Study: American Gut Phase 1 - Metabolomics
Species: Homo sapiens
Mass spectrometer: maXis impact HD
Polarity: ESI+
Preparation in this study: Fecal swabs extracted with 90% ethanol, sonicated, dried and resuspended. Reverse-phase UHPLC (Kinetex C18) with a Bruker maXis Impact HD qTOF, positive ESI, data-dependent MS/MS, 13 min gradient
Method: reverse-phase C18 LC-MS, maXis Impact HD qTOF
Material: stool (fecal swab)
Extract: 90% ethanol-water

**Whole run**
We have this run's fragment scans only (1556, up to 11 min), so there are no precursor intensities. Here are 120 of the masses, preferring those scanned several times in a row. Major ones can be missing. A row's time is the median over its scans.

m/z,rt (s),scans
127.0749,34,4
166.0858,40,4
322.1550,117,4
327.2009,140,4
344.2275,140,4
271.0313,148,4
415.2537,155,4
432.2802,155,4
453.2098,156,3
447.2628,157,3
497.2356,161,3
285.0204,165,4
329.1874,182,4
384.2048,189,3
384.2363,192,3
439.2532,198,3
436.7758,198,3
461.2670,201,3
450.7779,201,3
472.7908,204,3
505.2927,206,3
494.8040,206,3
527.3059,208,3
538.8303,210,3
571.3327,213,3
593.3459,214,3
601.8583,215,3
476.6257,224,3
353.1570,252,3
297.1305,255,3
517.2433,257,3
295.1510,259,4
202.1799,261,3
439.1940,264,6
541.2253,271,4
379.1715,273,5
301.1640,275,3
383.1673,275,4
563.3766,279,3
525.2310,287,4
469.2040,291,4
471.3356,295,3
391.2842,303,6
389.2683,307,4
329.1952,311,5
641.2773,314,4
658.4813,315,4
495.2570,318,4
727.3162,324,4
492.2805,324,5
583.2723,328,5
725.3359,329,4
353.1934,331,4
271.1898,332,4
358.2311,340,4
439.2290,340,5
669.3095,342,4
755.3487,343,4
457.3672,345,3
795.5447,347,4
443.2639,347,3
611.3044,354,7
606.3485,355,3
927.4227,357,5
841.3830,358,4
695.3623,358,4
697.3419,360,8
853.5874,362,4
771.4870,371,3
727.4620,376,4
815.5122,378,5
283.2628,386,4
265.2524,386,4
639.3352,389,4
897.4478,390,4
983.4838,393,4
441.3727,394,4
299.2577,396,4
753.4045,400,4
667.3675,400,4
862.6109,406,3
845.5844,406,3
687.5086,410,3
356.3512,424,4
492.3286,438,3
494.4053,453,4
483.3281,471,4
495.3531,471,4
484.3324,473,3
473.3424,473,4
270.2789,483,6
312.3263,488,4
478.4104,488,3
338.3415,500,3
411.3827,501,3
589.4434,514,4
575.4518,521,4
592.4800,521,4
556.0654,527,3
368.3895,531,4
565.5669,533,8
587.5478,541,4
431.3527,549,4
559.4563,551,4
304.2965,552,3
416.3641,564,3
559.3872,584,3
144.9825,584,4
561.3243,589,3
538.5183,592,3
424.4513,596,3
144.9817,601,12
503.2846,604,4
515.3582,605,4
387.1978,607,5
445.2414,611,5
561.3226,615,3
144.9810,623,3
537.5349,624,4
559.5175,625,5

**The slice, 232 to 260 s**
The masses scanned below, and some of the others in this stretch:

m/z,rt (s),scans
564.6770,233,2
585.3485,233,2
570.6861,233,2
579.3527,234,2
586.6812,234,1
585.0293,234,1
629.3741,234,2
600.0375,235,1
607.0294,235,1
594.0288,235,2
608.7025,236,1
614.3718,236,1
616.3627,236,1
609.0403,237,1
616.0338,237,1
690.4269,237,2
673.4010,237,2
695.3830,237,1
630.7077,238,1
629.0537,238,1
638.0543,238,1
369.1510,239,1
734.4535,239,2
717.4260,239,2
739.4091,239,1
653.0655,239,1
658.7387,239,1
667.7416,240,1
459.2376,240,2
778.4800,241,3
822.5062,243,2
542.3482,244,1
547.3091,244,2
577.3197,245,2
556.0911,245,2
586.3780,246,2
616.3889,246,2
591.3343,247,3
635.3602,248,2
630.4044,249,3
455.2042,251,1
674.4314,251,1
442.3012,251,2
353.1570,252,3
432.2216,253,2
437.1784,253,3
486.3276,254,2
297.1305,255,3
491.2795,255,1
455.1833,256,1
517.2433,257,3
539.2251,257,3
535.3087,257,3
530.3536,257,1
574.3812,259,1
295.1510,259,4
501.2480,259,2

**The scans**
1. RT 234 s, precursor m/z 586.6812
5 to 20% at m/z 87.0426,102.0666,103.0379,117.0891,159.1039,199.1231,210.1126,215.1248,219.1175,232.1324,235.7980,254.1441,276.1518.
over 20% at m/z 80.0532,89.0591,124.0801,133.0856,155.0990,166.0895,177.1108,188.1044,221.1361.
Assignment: Fragments with one fitting formula: 103.0379 C4H7O3+, 89.0591 C4H9O2+. Often a marker: 89.0591 (polyethylene glycol unit); isomers are possible.

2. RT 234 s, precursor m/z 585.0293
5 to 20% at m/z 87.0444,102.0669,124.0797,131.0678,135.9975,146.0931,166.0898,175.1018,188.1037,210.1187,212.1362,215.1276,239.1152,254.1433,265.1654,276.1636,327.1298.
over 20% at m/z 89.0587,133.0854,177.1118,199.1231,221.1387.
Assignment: Fragments with one fitting formula: 89.0587 C4H9O2+, 87.0444 C4H7O2+. Often a marker: 89.0587 (polyethylene glycol unit); isomers are possible.

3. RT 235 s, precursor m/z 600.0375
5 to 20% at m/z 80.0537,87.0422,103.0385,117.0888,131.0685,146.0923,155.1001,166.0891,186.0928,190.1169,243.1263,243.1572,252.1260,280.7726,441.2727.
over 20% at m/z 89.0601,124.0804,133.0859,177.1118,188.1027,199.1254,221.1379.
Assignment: Fragments with one fitting formula: 133.0859 C6H13O3+, 103.0385 C4H7O3+, 89.0601 C4H9O2+. Often a marker: 133.0859 (polyethylene glycol unit), 89.0601 (polyethylene glycol unit); isomers are possible.

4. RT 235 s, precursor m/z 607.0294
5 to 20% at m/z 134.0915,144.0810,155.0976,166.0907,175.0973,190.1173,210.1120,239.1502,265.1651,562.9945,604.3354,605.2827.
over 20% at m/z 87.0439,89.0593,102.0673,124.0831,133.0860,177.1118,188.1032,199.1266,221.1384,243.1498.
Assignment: Fragments with one fitting formula: 144.0810 C10H10N+, 133.0860 C6H13O3+, 89.0593 C4H9O2+, 87.0439 C4H7O2+. Often a marker: 133.0860 (polyethylene glycol unit), 89.0593 (polyethylene glycol unit); isomers are possible.

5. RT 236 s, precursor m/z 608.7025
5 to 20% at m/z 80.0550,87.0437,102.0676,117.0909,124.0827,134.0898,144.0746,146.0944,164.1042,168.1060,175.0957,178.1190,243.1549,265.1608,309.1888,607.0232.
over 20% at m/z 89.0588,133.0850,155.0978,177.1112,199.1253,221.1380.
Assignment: Fragments with one fitting formula: 89.0588 C4H9O2+, 87.0437 C4H7O2+. Often a marker: 89.0588 (polyethylene glycol unit); isomers are possible.

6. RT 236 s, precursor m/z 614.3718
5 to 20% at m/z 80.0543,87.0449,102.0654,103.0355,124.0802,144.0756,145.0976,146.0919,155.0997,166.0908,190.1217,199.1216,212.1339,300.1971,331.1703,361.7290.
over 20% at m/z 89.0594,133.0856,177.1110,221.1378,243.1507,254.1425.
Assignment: Fragments with one fitting formula: 146.0919 C5H12N3O2+, 144.0756 C5H10N3O2+, 102.0654 C3H8N3O+, 89.0594 C4H9O2+. Often a marker: 89.0594 (polyethylene glycol unit); isomers are possible.

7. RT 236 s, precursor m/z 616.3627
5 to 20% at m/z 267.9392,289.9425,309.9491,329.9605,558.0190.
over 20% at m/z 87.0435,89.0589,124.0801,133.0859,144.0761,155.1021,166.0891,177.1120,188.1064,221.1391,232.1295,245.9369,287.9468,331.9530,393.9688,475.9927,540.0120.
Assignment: Ion formula probably C26H54N3O13+. This scan alone may not settle the call.

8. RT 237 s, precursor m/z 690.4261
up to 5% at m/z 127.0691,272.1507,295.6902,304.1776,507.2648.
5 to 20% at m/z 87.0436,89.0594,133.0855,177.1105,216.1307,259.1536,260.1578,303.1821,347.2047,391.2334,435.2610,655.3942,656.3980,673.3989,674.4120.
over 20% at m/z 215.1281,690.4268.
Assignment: Ion formula probably C31H64NO15+. Another ion of the same compound would help confirm this.
Annotated peaks: m/z 87.0436 C4H7O2+; m/z 89.0594 C4H9O2+; m/z 133.0855 C6H13O3+; m/z 215.1281 C11H19O4+; m/z 259.1536 C13H23O5+; m/z 303.1821 C18H25NO3+•; m/z 347.2047 C17H31O7+; m/z 673.3989 C31H61O15+ loss of NH3; m/z 690.4268 C31H64NO15+ (precursor)

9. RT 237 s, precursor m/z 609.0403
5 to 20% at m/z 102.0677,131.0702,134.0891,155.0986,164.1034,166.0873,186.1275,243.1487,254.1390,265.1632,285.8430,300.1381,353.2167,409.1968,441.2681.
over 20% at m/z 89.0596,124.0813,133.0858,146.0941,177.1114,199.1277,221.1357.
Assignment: Fragments with one fitting formula: 131.0702 C6H11O3+, 89.0596 C4H9O2+. Often a marker: 89.0596 (polyethylene glycol unit); isomers are possible.

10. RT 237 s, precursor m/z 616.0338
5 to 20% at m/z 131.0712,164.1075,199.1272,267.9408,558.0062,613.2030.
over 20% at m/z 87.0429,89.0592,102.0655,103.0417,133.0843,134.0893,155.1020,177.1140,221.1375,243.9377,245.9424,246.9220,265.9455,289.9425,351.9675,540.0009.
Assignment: Fragments with one fitting formula: 164.1075 C10H14NO+, 102.0655 C3H8N3O+, 89.0592 C4H9O2+. Often a marker: 89.0592 (polyethylene glycol unit); isomers are possible.

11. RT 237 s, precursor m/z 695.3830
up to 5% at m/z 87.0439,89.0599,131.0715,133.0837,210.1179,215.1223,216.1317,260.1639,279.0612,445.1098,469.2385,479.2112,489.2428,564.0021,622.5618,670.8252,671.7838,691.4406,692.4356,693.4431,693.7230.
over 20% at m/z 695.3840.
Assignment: The ion is C31H60NaO15+. Another ion of the same compound would help confirm this.

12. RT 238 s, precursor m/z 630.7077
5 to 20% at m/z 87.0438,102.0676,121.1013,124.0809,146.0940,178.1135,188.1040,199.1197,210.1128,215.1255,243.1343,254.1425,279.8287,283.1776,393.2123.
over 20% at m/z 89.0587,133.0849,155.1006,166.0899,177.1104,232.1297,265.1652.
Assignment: Fragments with one fitting formula: 121.1013 C9H13+, 89.0587 C4H9O2+, 87.0438 C4H7O2+. Often a marker: 89.0587 (polyethylene glycol unit); isomers are possible.

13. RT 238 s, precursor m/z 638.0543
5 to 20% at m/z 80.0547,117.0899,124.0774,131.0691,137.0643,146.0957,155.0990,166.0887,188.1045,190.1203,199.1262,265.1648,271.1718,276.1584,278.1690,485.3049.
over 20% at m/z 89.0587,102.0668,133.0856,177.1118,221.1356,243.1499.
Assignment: Fragments with one fitting formula: 146.0957 C10H12N+, 89.0587 C4H9O2+. Often a marker: 89.0587 (polyethylene glycol unit); isomers are possible.

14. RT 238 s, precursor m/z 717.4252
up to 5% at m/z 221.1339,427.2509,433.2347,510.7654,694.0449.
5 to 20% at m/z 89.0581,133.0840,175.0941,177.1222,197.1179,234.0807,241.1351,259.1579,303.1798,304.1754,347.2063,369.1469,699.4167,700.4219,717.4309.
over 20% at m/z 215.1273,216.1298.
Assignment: Ion formula probably C33H65O16+. This scan alone may not settle the call.
Annotated peaks: m/z 197.1179 C11H17O3+; m/z 215.1273 C11H19O4+; m/z 303.1798 C15H27O6+; m/z 347.2063 C17H31O7+; m/z 369.1469 C25H21O3+; m/z 427.2509 C19H39O10+; m/z 699.4167 C33H63O15+ loss of H2O; m/z 717.4309 C33H65O16+ (precursor)

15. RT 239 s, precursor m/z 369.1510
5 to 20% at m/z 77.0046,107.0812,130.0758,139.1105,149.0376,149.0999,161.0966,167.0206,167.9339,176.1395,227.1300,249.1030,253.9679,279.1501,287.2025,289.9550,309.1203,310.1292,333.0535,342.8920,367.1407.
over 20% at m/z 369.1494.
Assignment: Ion formula probably C16H26NaO8+. This scan alone may not settle the call.

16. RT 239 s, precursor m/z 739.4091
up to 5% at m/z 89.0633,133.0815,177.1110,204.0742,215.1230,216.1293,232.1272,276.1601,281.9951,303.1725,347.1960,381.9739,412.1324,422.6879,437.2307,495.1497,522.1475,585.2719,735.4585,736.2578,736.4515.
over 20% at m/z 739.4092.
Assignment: The ion is C33H64NaO16+. Another ion of the same compound would help confirm this.

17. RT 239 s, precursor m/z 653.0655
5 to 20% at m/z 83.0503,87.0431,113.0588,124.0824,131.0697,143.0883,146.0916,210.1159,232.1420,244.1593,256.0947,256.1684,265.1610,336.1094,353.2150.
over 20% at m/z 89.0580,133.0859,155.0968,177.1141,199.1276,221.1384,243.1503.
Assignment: Fragments with one fitting formula: 146.0916 C5H12N3O2+, 133.0859 C6H13O3+, 87.0431 C4H7O2+. Often a marker: 133.0859 (polyethylene glycol unit); isomers are possible.

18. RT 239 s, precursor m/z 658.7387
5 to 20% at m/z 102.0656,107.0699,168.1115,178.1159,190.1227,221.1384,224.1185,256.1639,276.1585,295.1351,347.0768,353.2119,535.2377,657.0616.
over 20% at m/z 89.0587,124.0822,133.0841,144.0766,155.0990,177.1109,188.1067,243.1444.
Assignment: Fragments with one fitting formula: 107.0699 C4H11O3+, 102.0656 C3H8N3O+, 89.0587 C4H9O2+. Often a marker: 89.0587 (polyethylene glycol unit); isomers are possible.

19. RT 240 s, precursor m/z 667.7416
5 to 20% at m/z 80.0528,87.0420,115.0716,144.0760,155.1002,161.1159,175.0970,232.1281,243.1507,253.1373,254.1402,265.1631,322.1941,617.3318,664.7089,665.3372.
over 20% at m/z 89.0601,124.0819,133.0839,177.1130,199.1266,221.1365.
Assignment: Fragments with one fitting formula: 144.0760 C5H10N3O2+, 89.0601 C4H9O2+. Often a marker: 89.0601 (polyethylene glycol unit); isomers are possible.

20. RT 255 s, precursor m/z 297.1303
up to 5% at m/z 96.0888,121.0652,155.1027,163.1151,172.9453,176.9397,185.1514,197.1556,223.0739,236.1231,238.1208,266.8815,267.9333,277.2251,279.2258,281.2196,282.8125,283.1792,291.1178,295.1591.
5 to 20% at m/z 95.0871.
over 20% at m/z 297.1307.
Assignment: The ion is C13H22NaO6+. This scan alone may not settle the call.

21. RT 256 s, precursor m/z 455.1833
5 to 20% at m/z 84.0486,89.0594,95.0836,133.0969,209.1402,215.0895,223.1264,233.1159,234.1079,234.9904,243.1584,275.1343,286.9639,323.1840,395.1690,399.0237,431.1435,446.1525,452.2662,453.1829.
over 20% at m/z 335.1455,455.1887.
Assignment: Fragments with one fitting formula: 133.0969 C5H13N2O2+, 89.0594 C4H9O2+. Often a marker: 89.0594 (polyethylene glycol unit); isomers are possible.

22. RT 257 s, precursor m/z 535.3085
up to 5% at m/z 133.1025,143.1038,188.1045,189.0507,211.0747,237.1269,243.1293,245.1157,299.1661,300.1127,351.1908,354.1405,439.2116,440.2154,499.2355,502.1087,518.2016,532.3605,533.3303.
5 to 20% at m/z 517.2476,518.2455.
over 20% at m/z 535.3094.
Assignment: Ion formula probably C24H48NaO11+. Another ion of the same compound would help confirm this.

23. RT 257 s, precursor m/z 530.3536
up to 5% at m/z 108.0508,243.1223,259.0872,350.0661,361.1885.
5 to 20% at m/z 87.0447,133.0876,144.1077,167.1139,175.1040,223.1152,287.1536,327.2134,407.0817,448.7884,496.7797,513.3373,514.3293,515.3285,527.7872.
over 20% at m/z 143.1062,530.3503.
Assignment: Ion C24H52NO11+, likely [M+NH4]+ of C24H48O11; structure open. This scan alone may not settle the call.
Chance of each structure for C24H48O11 [M+NH4]+: CCCCCC(=O)OCCOCCOCCOCCOCCOCCOCCOCCOCCO: 0.39; CCC(C)CC(=O)OCCOCCOCCOCCOCCOCCOCCOCCOCCO (in silico): 0.06; not listed: 0.55
Annotated peaks: m/z 87.0447 C4H7O2+; m/z 143.1062 C8H15O2+; m/z 243.1223 C12H19O5+; m/z 530.3503 C24H52NO11+ (precursor)

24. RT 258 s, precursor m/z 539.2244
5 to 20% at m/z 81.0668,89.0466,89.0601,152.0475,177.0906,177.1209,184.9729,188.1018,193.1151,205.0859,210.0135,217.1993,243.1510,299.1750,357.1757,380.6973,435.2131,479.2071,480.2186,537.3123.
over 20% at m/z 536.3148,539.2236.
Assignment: Ion formula probably C28H36NaO9+.

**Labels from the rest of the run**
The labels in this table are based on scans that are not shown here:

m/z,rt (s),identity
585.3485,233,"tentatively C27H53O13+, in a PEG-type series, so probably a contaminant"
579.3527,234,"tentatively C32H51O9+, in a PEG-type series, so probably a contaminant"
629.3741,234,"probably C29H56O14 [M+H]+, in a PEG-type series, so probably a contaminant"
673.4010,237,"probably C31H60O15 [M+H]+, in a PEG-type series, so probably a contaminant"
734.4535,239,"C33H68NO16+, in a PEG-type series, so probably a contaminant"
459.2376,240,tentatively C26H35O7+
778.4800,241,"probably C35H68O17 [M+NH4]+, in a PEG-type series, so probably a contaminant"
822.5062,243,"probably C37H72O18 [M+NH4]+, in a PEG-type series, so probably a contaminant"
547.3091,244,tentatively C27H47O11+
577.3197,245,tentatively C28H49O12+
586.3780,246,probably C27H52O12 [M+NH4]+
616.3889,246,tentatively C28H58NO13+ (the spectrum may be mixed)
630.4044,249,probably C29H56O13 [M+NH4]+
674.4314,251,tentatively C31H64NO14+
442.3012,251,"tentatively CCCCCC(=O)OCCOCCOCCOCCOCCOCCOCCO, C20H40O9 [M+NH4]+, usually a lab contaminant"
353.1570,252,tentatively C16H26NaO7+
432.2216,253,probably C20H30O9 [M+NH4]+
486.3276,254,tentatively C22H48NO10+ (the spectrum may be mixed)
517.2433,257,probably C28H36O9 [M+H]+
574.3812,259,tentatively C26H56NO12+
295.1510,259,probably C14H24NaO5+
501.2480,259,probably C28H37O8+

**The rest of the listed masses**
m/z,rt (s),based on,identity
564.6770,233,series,"probably a PEG-type polymer or detergent, in a series 44.026 Da apart in neutral mass"
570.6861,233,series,"probably a PEG-type polymer or detergent, in a series 44.026 Da apart in neutral mass"
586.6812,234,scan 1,unlabelled
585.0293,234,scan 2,unlabelled
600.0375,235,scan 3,unlabelled
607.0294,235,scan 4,unlabelled
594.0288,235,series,"probably a PEG-type polymer or detergent, in a series 44.026 Da apart in neutral mass"
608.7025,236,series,"probably a PEG-type polymer or detergent, in a series 44.026 Da apart in neutral mass"
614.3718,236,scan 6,unlabelled
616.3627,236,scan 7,tentatively C26H54N3O13+
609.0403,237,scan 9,unlabelled
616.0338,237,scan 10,unlabelled
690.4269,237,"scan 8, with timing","probably [M+NH4]+ of the molecule that gives 673.4010 (C31H60O15), in a PEG-type series, so probably a contaminant"
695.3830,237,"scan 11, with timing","probably [M+Na]+ of the molecule that gives 673.4010 (C31H60O15), in a PEG-type series, so probably a contaminant"
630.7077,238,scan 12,unlabelled
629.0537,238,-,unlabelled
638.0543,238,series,"probably a PEG-type polymer or detergent, in a series 44.026 Da apart in neutral mass"
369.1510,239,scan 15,tentatively C16H26NaO8+
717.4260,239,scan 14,"tentatively C33H65O16+, in a PEG-type series, so probably a contaminant"
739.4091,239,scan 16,probably C33H64NaO16+
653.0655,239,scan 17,unlabelled
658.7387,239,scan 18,unlabelled
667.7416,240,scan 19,unlabelled
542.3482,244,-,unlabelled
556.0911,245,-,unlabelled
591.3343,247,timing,probably [M+Na]+ of the molecule that gives 586.3780 (C27H52O12)
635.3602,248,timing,probably [M+Na]+ of the molecule that gives 630.4044 (C29H56O13)
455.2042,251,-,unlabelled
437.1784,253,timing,probably [M+Na]+ of the molecule that gives 432.2216 (C20H30O9)
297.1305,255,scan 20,probably C13H22NaO6+
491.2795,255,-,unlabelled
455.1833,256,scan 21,unlabelled
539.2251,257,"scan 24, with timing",probably [M+Na]+ of the molecule that gives 517.2433 (C28H36O9)
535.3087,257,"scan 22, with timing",probably [M+Na]+ of the molecule that gives 530.3536 (C24H48O11)
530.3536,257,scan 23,probably C24H48O11 [M+NH4]+

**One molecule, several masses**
- At 237 s, 3 masses probably come from one molecule, C31H60O15, in a PEG-type series, so probably a contaminant: 673.4010 [M+H]+, 695.3830 [M+Na]+ and 690.4269 [M+NH4]+.
- At 246 s, 2 masses probably come from one molecule, C27H52O12: 586.3780 [M+NH4]+ and 591.3343 [M+Na]+.
- At 249 s, 2 masses probably come from one molecule, C29H56O13: 630.4044 [M+NH4]+ and 635.3602 [M+Na]+.
- At 253 s, 2 masses probably come from one molecule, C20H30O9: 432.2216 [M+NH4]+ and 437.1784 [M+Na]+.
- At 257 s, 2 masses probably come from one molecule, C28H36O9: 517.2433 [M+H]+ and 539.2251 [M+Na]+.
- At 257 s, 2 masses probably come from one molecule, C24H48O11: 530.3536 [M+NH4]+ and 535.3087 [M+Na]+.